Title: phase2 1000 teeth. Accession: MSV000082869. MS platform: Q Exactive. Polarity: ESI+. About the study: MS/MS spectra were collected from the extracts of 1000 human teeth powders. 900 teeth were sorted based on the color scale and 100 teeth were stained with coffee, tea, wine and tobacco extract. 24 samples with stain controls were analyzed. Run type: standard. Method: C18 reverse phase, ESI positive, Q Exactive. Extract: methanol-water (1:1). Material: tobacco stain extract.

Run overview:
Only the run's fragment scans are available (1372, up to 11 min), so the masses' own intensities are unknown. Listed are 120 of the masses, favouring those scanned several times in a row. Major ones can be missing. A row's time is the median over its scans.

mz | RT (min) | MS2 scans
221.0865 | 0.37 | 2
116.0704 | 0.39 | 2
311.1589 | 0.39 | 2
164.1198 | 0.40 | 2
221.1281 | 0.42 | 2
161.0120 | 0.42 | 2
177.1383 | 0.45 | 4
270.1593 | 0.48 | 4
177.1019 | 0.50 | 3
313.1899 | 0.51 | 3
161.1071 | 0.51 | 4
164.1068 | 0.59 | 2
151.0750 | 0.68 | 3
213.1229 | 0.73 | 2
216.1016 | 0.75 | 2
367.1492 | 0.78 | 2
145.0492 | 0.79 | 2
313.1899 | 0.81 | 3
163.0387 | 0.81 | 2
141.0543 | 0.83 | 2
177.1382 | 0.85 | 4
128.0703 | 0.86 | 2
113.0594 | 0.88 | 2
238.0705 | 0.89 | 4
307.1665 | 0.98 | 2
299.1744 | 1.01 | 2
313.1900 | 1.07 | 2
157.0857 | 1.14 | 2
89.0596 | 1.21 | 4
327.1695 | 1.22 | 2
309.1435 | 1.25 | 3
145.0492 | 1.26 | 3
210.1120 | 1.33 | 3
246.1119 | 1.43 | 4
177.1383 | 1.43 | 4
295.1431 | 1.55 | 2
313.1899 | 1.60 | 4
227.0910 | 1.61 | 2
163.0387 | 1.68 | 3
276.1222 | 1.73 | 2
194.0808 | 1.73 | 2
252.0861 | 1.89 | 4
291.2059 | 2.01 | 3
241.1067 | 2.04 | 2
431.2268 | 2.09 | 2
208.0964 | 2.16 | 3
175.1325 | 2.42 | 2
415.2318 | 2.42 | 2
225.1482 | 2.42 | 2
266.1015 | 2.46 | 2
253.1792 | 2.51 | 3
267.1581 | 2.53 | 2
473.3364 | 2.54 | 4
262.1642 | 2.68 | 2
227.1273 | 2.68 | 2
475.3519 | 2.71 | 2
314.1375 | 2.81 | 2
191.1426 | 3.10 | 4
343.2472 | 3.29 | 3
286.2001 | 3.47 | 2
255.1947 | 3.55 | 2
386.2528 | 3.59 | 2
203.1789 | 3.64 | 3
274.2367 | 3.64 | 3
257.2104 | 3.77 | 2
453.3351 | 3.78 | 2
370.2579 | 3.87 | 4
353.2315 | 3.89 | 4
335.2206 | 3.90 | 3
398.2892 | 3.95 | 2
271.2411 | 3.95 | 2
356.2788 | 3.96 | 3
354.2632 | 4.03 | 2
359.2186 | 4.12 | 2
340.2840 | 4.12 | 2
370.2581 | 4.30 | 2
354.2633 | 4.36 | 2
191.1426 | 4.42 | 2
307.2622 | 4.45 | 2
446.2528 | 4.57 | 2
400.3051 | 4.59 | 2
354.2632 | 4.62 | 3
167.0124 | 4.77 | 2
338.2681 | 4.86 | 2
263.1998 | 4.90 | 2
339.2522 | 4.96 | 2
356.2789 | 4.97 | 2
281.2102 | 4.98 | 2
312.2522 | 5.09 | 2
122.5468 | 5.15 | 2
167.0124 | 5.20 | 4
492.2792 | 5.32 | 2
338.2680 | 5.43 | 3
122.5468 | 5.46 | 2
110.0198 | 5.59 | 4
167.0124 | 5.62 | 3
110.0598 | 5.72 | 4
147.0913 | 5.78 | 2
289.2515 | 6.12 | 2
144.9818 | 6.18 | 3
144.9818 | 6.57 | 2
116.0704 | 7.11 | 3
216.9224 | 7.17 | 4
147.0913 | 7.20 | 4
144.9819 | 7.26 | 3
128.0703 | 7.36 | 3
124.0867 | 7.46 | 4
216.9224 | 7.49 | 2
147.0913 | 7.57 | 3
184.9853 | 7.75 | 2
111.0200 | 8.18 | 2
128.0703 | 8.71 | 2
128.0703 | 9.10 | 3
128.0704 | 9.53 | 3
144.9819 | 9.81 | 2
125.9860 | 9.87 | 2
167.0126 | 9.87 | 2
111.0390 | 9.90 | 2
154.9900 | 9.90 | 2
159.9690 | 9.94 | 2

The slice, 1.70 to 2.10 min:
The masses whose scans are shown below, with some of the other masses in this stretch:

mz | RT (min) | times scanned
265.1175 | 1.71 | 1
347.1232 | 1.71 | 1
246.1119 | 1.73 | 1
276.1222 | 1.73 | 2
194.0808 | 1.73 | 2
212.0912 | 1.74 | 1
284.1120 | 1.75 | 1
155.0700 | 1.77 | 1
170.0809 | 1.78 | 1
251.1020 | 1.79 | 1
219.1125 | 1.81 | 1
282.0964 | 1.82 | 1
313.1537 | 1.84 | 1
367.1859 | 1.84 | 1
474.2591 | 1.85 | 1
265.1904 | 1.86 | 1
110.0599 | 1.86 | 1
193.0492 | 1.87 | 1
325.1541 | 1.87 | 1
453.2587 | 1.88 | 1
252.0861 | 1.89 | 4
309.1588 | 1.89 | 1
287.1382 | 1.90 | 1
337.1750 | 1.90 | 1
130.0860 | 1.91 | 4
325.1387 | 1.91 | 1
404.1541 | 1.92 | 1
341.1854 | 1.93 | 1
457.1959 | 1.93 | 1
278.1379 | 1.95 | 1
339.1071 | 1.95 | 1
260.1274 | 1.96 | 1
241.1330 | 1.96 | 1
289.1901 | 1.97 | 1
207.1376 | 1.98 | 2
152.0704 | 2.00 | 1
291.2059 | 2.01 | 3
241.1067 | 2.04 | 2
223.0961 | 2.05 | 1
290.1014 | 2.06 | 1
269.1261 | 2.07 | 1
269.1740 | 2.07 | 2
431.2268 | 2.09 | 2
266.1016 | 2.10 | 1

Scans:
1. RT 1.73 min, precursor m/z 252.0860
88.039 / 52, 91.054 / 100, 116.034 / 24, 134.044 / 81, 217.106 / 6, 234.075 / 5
Phenylacetylaspartic acid, C12H13NO5, [M+H]+, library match (level 2). SMILES C(=O)(Cc1ccccc1)NC(CC(=O)O)C(=O)O.
Annotated peaks:
  88.039 = C3H6NO2+ loss of C9H8O3
  91.054 = C7H7+ benzyl/tropylium
  116.034 = C4H6NO3+ loss of C8H8O2
  134.044 = C4H8NO4+ loss of C8H6O
  234.075 = C12H12NO4+ loss of H2O

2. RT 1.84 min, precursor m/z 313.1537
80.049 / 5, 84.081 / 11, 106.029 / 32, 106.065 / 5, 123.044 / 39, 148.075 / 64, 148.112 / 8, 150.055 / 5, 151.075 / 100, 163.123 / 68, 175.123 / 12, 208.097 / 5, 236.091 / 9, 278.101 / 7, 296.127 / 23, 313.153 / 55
Likely formula C18H20N2O3 ([M+H]+, ion C18H21N2O3+). (p = 0.70).
Annotated peaks:
  80.049 = C5H6N+
  84.081 = C5H10N+
  106.029 = C6H4NO+
  106.065 = C7H8N+
  123.044 = C7H7O2+ loss of C11H14N2O
  148.075 = C9H10NO+ loss of C9H11NO2
  148.112 = C10H14N+ loss of C8H7NO3
  150.055 = C8H8NO2+ loss of C10H13NO
  151.075 = C9H11O2+ loss of C9H10N2O
  163.123 = C10H15N2+ loss of C8H6O3
  175.123 = C11H15N2+ loss of C7H6O3
  208.097 = C11H14NO3+ loss of C7H7N
  296.127 = C18H18NO3+ loss of NH3
  313.153 = C18H21N2O3+ (precursor)

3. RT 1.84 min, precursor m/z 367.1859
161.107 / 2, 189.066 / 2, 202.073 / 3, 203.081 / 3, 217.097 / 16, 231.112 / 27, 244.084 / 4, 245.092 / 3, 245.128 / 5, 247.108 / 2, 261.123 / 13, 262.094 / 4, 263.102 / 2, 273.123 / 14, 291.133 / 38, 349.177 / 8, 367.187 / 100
Ion formula probably C18H27N2O6+. (p = 0.53).
Annotated peaks:
  161.107 = C10H13N2+
  189.066 = C10H9N2O2+ loss of C8H18O4
  203.081 = C11H11N2O2+ loss of C7H16O4
  217.097 = C12H13N2O2+ loss of C6H14O4
  231.112 = C13H15N2O2+ loss of C5H12O4
  245.128 = C14H17N2O2+ loss of C4H10O4
  247.108 = C13H15N2O3+ loss of C5H12O3
  261.123 = C14H17N2O3+ loss of C4H10O3
  262.094 = C13H14N2O4+•
  263.102 = C13H15N2O4+ loss of C5H12O2
  273.123 = C15H17N2O3+
  291.133 = C15H19N2O4+ loss of C3H8O2
  367.187 = C18H27N2O6+ (precursor)

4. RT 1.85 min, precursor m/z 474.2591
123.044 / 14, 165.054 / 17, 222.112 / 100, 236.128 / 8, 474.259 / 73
Likely Di-dihydrocaffeoyl spermidine, O=C(CCc1ccc(O)c(O)c1)NCCCCNCCCNC(=O)CCc1ccc(O)c(O)c1 (C25H35N3O6, [M+H]+). (p = 0.82).
Annotated peaks:
  123.044 = C7H7O2+
  165.054 = C9H9O3+
  222.112 = C12H16NO3+
  236.128 = C13H18NO3+
  474.259 = C25H36N3O6+ (precursor)
Ranked candidates for C25H35N3O6 [M+H]+:
  Di-dihydrocaffeoyl spermidine, O=C(CCc1ccc(O)c(O)c1)NCCCCNCCCNC(=O)CCc1ccc(O)c(O)c1, p=0.82
  NCCCCN(CCCNC(=O)CCc1ccc(O)c(O)c1)C(=O)CCc1ccc(O)c(O)c1, p=0.06
  NCCCNCCCCN(C(=O)CCc1ccc(O)c(O)c1)C(=O)CCc1ccc(O)c(O)c1, p=0.03
  NCCCN(CCCCNC(=O)CCc1ccc(O)c(O)c1)C(=O)CCc1ccc(O)c(O)c1, p=0.03
  something else, p=0.06

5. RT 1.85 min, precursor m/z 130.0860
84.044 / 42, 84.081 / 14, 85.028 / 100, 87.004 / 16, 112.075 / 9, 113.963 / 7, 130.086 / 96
Ion formula C6H12NO2+; adduct and structure open. (p = 1.00).
Annotated peaks:
  84.044 = C4H6NO+ loss of C2H6O
  84.081 = C5H10N+ loss of CH2O2
  85.028 = C4H5O2+ loss of C2H7N
  112.075 = C6H10NO+ loss of H2O
  130.086 = C6H12NO2+ (precursor)

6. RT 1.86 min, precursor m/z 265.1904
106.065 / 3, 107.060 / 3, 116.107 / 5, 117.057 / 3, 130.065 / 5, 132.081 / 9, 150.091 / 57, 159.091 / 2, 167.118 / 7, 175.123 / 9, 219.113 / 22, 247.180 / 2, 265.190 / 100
Ion formula C15H25N2O2+; adduct and structure open. (p = 0.96).
Annotated peaks:
  106.065 = C7H8N+ loss of C8H17NO2
  107.060 = C6H7N2+ loss of C9H18O2
  116.107 = C6H14NO+ loss of C9H11NO
  130.065 = C9H8N+
  132.081 = C9H10N+ loss of C6H15NO2
  150.091 = C9H12NO+ loss of C6H13NO
  167.118 = C9H15N2O+ loss of C6H10O
  175.123 = C11H15N2+ loss of C4H10O2
  247.180 = C15H23N2O+ loss of H2O
  265.190 = C15H25N2O2+ (precursor)

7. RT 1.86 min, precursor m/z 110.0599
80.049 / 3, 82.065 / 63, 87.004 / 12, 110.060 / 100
Tentatively Cn1cccc1C=O or a related isomer (C6H7NO, [M+H]+). (p = 0.51).
Annotated peaks:
  80.049 = C5H6N+ loss of CH2O
  82.065 = C5H8N+ loss of CO
  110.060 = C6H8NO+ (precursor)
Ranked candidates for C6H7NO [M+H]+:
  Cn1cccc1C=O, p=0.20
  something else, p=0.80

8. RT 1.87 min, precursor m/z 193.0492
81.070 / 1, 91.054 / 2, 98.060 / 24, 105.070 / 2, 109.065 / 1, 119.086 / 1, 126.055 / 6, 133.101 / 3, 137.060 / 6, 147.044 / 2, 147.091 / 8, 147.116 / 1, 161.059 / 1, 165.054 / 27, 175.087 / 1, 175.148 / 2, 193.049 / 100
Ion formula C10H9O4+; adduct and structure open.

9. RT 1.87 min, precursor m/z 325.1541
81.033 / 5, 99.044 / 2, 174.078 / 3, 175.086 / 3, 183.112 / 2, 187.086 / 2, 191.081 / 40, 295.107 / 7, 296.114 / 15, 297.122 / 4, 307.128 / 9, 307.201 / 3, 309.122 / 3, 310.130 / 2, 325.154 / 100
Formula candidates: C19H21N2O3+ 0.74. The first would be C19H20N2O3 as [M+H]+. Assuming C19H21N2O3+: assigned product ions: 309.122 C18H17N2O3+, 297.122 C17H17N2O3+, 295.107 C17H15N2O3+, 191.081 C10H11N2O2+, 187.086 C11H11N2O+, 183.112 C9H15N2O2+, 175.086 C10H11N2O+, 99.044 C5H7O2+, 81.033 C5H5O+. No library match.

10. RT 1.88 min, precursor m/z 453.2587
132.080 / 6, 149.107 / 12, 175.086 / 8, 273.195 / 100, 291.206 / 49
Likely formula C23H36N2O7 ([M+H]+, ion C23H37N2O7+). (p = 0.99).
Annotated peaks:
  132.080 = C9H10N+
  149.107 = C9H13N2+
  175.086 = C10H11N2O+
  273.195 = C17H25N2O+ loss of C6H12O6
  291.206 = C17H27N2O2+ loss of C6H10O5
Ranked candidates for C23H36N2O7 [M+H]+:
  CC(CCCCCC(=O)N1CCCC1c1cccnc1)OC1OC(CO)C(O)C(O)C1O (in silico), p=0.15
  CCCCCC(CC(=O)N1CCCC1c1cccnc1)OC1OC(CO)C(O)C(O)C1O (in silico), p=0.05
  something else, p=0.80

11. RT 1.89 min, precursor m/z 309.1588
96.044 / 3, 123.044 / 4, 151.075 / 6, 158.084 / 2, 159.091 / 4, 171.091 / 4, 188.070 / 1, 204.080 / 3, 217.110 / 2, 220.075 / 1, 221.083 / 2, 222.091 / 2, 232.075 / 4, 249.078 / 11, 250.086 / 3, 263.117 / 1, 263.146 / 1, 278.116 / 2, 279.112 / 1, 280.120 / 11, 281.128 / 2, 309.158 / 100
Likely formula C19H20N2O2 ([M+H]+, ion C19H21N2O2+). (p = 0.81).
Annotated peaks:
  96.044 = C5H6NO+
  123.044 = C7H7O2+ loss of C12H14N2
  151.075 = C9H11O2+ loss of C10H10N2
  158.084 = C10H10N2+•
  159.091 = C10H11N2+ loss of C9H10O2
  171.091 = C11H11N2+ loss of C8H10O2
  188.070 = C11H10NO2+ loss of C8H11N
  204.080 = C15H10N+ loss of C4H11NO2
  217.110 = C13H15NO2+•
  220.075 = C15H10NO+ loss of C4H11NO
  221.083 = C15H11NO+•
  222.091 = C15H12NO+ loss of C4H9NO
  232.075 = C16H10NO+
  249.078 = C16H11NO2+•
  250.086 = C16H12NO2+ loss of C3H9N
  263.117 = C17H15N2O+ loss of C2H6O
  278.116 = C18H16NO2+ loss of CH5N
  279.112 = C17H15N2O2+ loss of C2H6
  280.120 = C17H16N2O2+•
  281.128 = C17H17N2O2+ loss of C2H4
  309.158 = C19H21N2O2+ (precursor)

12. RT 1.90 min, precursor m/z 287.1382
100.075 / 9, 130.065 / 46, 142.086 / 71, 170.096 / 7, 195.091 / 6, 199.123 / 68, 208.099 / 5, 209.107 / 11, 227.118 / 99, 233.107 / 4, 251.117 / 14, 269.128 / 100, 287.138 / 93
Likely formula C16H18N2O3 ([M+H]+, ion C16H19N2O3+). (p = 0.91).
Annotated peaks:
  100.075 = C5H10NO+ loss of C11H9NO2
  130.065 = C9H8N+ loss of C7H11NO3
  142.086 = C7H12NO2+ loss of C9H7NO
  170.096 = C12H12N+ loss of C4H7NO3
  195.091 = C13H11N2+ loss of C3H8O3
  199.123 = C13H15N2+ loss of C3H4O3
  209.107 = C14H13N2+ loss of C2H6O3
  227.118 = C14H15N2O+ loss of C2H4O2
  233.107 = C16H13N2+ loss of 3 H2O
  251.117 = C16H15N2O+ loss of 2 H2O
  269.128 = C16H17N2O2+ loss of H2O
  287.138 = C16H19N2O3+ (precursor)
Ranked candidates for C16H18N2O3 [M+H]+:
  2-[1-(2-indol-1-ylacetyl)pyrrolidin-2-yl]acetic acid, O=C(O)CC1CCCN1C(=O)Cn1ccc2ccccc21, p=0.19
  O=C(O)CC1CCCN1CC(=O)c1c[nH]c2ccccc12 (in silico), p=0.07
  something else, p=0.74

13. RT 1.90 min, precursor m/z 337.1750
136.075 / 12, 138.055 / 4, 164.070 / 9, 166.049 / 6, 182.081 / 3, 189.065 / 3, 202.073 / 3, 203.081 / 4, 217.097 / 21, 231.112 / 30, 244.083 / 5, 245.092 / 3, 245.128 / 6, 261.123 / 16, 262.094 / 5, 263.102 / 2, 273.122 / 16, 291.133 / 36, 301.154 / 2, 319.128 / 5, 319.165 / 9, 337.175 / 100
Ion formula probably C17H25N2O5+. (p = 0.70).
Annotated peaks:
  136.075 = C8H10NO+
  138.055 = C7H8NO2+ loss of C10H17NO3
  164.070 = C9H10NO2+ loss of C8H15NO3
  166.049 = C8H8NO3+ loss of C9H17NO2
  182.081 = C9H12NO3+ loss of C8H13NO2
  189.065 = C10H9N2O2+ loss of C7H16O3
  203.081 = C11H11N2O2+ loss of C6H14O3
  217.097 = C12H13N2O2+ loss of C5H12O3
  231.112 = C13H15N2O2+ loss of C4H10O3
  245.128 = C14H17N2O2+ loss of C3H8O3
  261.123 = C14H17N2O3+ loss of C3H8O2
  262.094 = C13H14N2O4+•
  263.102 = C13H15N2O4+ loss of C4H10O
  273.122 = C15H17N2O3+
  291.133 = C15H19N2O4+ loss of C2H6O
  301.154 = C17H21N2O3+ loss of 2 H2O
  319.165 = C17H23N2O4+ loss of H2O
  337.175 = C17H25N2O5+ (precursor)

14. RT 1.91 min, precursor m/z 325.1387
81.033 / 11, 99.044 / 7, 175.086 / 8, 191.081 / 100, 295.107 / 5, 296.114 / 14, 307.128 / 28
Likely Quinoxalinedione + 2Methyl +, Cc1cc2[nH]c(=O)c(=O)n(CC(O)C(O)C(O)CO)c2cc1C (C15H20N2O6, [M+H]+). (p = 0.82). Likely class: Diazanaphthalenes.
Annotated peaks:
  81.033 = C5H5O+
  99.044 = C5H7O2+
  175.086 = C10H11N2O+ loss of C5H10O5
  191.081 = C10H11N2O2+ loss of C5H10O4
  307.128 = C15H19N2O5+ loss of H2O
Ranked candidates for C15H20N2O6 [M+H]+:
  Quinoxalinedione + 2Methyl +, Cc1cc2[nH]c(=O)c(=O)n(CC(O)C(O)C(O)CO)c2cc1C, p=0.82
  something else, p=0.18

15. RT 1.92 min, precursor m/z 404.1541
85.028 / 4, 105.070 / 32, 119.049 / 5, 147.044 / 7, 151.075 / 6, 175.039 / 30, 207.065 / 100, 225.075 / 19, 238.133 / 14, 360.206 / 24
Likely formula C17H22O10 ([M+NH4]+, ion C17H26NO10+). (p = 0.99).
Annotated peaks:
  85.028 = C4H5O2+
  105.070 = C8H9+
  119.049 = C8H7O+
  147.044 = C9H7O2+
  151.075 = C9H11O2+
  175.039 = C10H7O3+
  207.065 = C11H11O4+ loss of C6H15NO6
  225.075 = C11H13O5+ loss of C6H13NO5
Ranked candidates for C17H22O10 [M+NH4]+:
  Sinapic acid O-glucoside, COc1cc(C=CC(=O)O)cc(OC)c1OC1OC(CO)C(O)C(O)C1O, p=0.44
  Sinapoylhexoside, COc1cc(C=CC(=O)OC2OC(CO)C(O)C(O)C2O)cc(OC)c1O, p=0.26
  something else, p=0.30

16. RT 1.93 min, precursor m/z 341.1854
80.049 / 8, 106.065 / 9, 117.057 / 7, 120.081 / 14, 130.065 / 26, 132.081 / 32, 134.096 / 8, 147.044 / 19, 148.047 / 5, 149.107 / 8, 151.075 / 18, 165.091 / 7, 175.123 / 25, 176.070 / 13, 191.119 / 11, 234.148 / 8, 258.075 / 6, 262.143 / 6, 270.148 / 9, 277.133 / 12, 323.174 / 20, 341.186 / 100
Likely formula C20H24N2O3 ([M+H]+, ion C20H25N2O3+). (p = 0.85).
Annotated peaks:
  80.049 = C5H6N+
  106.065 = C7H8N+
  117.057 = C8H7N+•
  120.081 = C8H10N+
  130.065 = C9H8N+
  132.081 = C9H10N+
  134.096 = C9H12N+
  147.044 = C9H7O2+ loss of C11H18N2O
  149.107 = C9H13N2+ loss of C11H12O3
  151.075 = C9H11O2+ loss of C11H14N2O
  165.091 = C10H13O2+ loss of C10H12N2O
  175.123 = C11H15N2+ loss of C9H10O3
  176.070 = C10H10NO2+ loss of C10H15NO
  234.148 = C14H20NO2+ loss of C6H5NO
  262.143 = C15H20NO3+ loss of C5H5N
  270.148 = C17H20NO2+ loss of C3H5NO
  277.133 = C18H17N2O+
  323.174 = C20H23N2O2+ loss of H2O
  341.186 = C20H25N2O3+ (precursor)

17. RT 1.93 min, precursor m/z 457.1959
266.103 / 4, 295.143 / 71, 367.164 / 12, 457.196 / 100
Ion formula probably C24H29N2O7+. (p = 0.79).
Annotated peaks:
  295.143 = C18H19N2O2+ loss of C6H10O5
  367.164 = C21H23N2O4+ loss of C3H6O3
  457.196 = C24H29N2O7+ (precursor)

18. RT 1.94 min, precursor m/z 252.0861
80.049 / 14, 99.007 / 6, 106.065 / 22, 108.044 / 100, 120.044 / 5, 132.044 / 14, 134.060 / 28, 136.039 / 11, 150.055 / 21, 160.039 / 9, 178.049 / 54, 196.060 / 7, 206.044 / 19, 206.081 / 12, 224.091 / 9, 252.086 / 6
Likely formula C12H13NO5 ([M+H]+, ion C12H14NO5+). (p = 0.73).
Annotated peaks:
  80.049 = C5H6N+ loss of C7H8O5
  99.007 = C4H3O3+ loss of C8H11NO2
  106.065 = C7H8N+ loss of C5H6O5
  108.044 = C6H6NO+ loss of C6H8O4
  120.044 = C7H6NO+ loss of C5H8O4
  132.044 = C8H6NO+ loss of C4H8O4
  134.060 = C8H8NO+ loss of C4H6O4
  136.039 = C7H6NO2+ loss of C5H8O3
  150.055 = C8H8NO2+ loss of C4H6O3
  160.039 = C9H6NO2+ loss of C3H8O3
  178.049 = C9H8NO3+ loss of C3H6O2
  196.060 = C9H10NO4+ loss of C3H4O
  206.044 = C10H8NO4+ loss of C2H6O
  206.081 = C11H12NO3+ loss of CH2O2
  224.091 = C11H14NO4+ loss of CO
  252.086 = C12H14NO5+ (precursor)
Ranked candidates for C12H13NO5 [M+H]+:
  CCOC(=O)CC1C(=O)OCc2ccc(C=O)n21 (in silico), p=0.09
  CCOC(=O)C1(C)Oc2ccccc2N(O)C1=O, p=0.04
  something else, p=0.87

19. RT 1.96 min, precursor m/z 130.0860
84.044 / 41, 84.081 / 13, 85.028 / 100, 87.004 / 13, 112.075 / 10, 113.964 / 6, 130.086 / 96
Ion formula C6H12NO2+; adduct and structure open. (p = 1.00).
Annotated peaks:
  84.044 = C4H6NO+ loss of C2H6O
  84.081 = C5H10N+ loss of CH2O2
  85.028 = C4H5O2+ loss of C2H7N
  112.075 = C6H10NO+ loss of H2O
  130.086 = C6H12NO2+ (precursor)

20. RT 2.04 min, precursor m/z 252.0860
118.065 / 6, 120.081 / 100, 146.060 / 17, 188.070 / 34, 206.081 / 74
Likely n-carboxyacetyl-d-phenylalanine, O=C(O)CC(=O)NC(Cc1ccccc1)C(=O)O (C12H13NO5, [M+H]+). (p = 0.75).
Annotated peaks:
  118.065 = C8H8N+ loss of C4H6O5
  120.081 = C8H10N+ phenylalanine immonium
  146.060 = C9H8NO+ loss of C3H6O4
  188.070 = C11H10NO2+ loss of CH2O2 + H2O
  206.081 = C11H12NO3+ loss of CH2O2
Ranked candidates for C12H13NO5 [M+H]+:
  n-carboxyacetyl-d-phenylalanine, O=C(O)CC(=O)NC(Cc1ccccc1)C(=O)O, p=0.75
  something else, p=0.25

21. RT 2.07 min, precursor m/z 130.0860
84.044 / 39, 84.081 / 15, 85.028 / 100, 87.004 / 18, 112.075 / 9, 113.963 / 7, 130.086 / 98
Ion formula C6H12NO2+; adduct and structure open. (p = 1.00).
Annotated peaks:
  84.044 = C4H6NO+ loss of C2H6O
  84.081 = C5H10N+ loss of CH2O2
  85.028 = C4H5O2+ loss of C2H7N
  112.075 = C6H10NO+ loss of H2O
  130.086 = C6H12NO2+ (precursor)

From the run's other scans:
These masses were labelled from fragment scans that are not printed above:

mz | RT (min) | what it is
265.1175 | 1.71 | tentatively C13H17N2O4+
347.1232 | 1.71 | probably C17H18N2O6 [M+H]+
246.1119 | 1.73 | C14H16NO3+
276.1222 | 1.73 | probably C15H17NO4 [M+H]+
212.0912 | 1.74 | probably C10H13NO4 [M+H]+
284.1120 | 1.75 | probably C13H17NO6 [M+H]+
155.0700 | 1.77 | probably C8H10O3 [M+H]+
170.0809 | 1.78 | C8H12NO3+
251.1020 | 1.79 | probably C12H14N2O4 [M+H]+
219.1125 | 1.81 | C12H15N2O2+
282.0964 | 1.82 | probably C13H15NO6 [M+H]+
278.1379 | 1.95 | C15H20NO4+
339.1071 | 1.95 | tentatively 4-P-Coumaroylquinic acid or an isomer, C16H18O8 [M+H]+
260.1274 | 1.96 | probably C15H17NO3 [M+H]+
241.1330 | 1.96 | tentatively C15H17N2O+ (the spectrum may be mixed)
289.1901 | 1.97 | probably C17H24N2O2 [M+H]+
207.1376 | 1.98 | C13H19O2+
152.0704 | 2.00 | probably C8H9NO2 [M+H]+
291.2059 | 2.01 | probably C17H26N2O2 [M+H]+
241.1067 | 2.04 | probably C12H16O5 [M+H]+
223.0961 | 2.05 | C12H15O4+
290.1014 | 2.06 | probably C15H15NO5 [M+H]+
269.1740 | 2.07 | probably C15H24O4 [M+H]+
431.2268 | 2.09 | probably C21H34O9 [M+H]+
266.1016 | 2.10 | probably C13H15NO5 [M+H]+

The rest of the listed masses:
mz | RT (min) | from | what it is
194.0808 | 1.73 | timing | probably [M+H-H2O]+ of the molecule that gives 212.0912 (C10H13NO4)
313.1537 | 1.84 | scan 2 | probably C18H20N2O3 [M+H]+
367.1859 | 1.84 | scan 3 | tentatively C18H27N2O6+
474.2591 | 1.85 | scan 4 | likely Di-dihydrocaffeoyl spermidine, C25H35N3O6 [M+H]+
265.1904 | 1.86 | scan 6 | C15H25N2O2+
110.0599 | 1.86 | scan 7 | tentatively Cn1cccc1C=O or an isomer, C6H7NO [M+H]+
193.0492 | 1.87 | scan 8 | probably C10H9O4+
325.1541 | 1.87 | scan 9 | not assigned
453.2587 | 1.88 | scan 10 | probably C23H36N2O7 [M+H]+
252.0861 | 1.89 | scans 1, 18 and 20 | putatively Phenylacetylaspartic acid, C12H13NO5 [M+H]+
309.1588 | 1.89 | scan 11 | probably C19H20N2O2 [M+H]+
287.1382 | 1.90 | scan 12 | probably C16H18N2O3 [M+H]+
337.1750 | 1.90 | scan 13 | tentatively C17H25N2O5+
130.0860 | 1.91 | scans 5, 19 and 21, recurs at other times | C6H12NO2+ (perhaps background, or a peak's tail)
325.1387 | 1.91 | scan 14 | likely Quinoxalinedione + 2Methyl +, C15H20N2O6 [M+H]+
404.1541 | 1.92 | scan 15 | probably C17H22O10 [M+NH4]+
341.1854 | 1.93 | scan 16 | probably C20H24N2O3 [M+H]+
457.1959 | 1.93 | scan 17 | tentatively C24H29N2O7+
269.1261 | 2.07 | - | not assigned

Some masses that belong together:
- At 1.74 min, 2 masses probably come from one molecule, C10H13NO4: 212.0912 [M+H]+ and 194.0808 [M+H-H2O]+.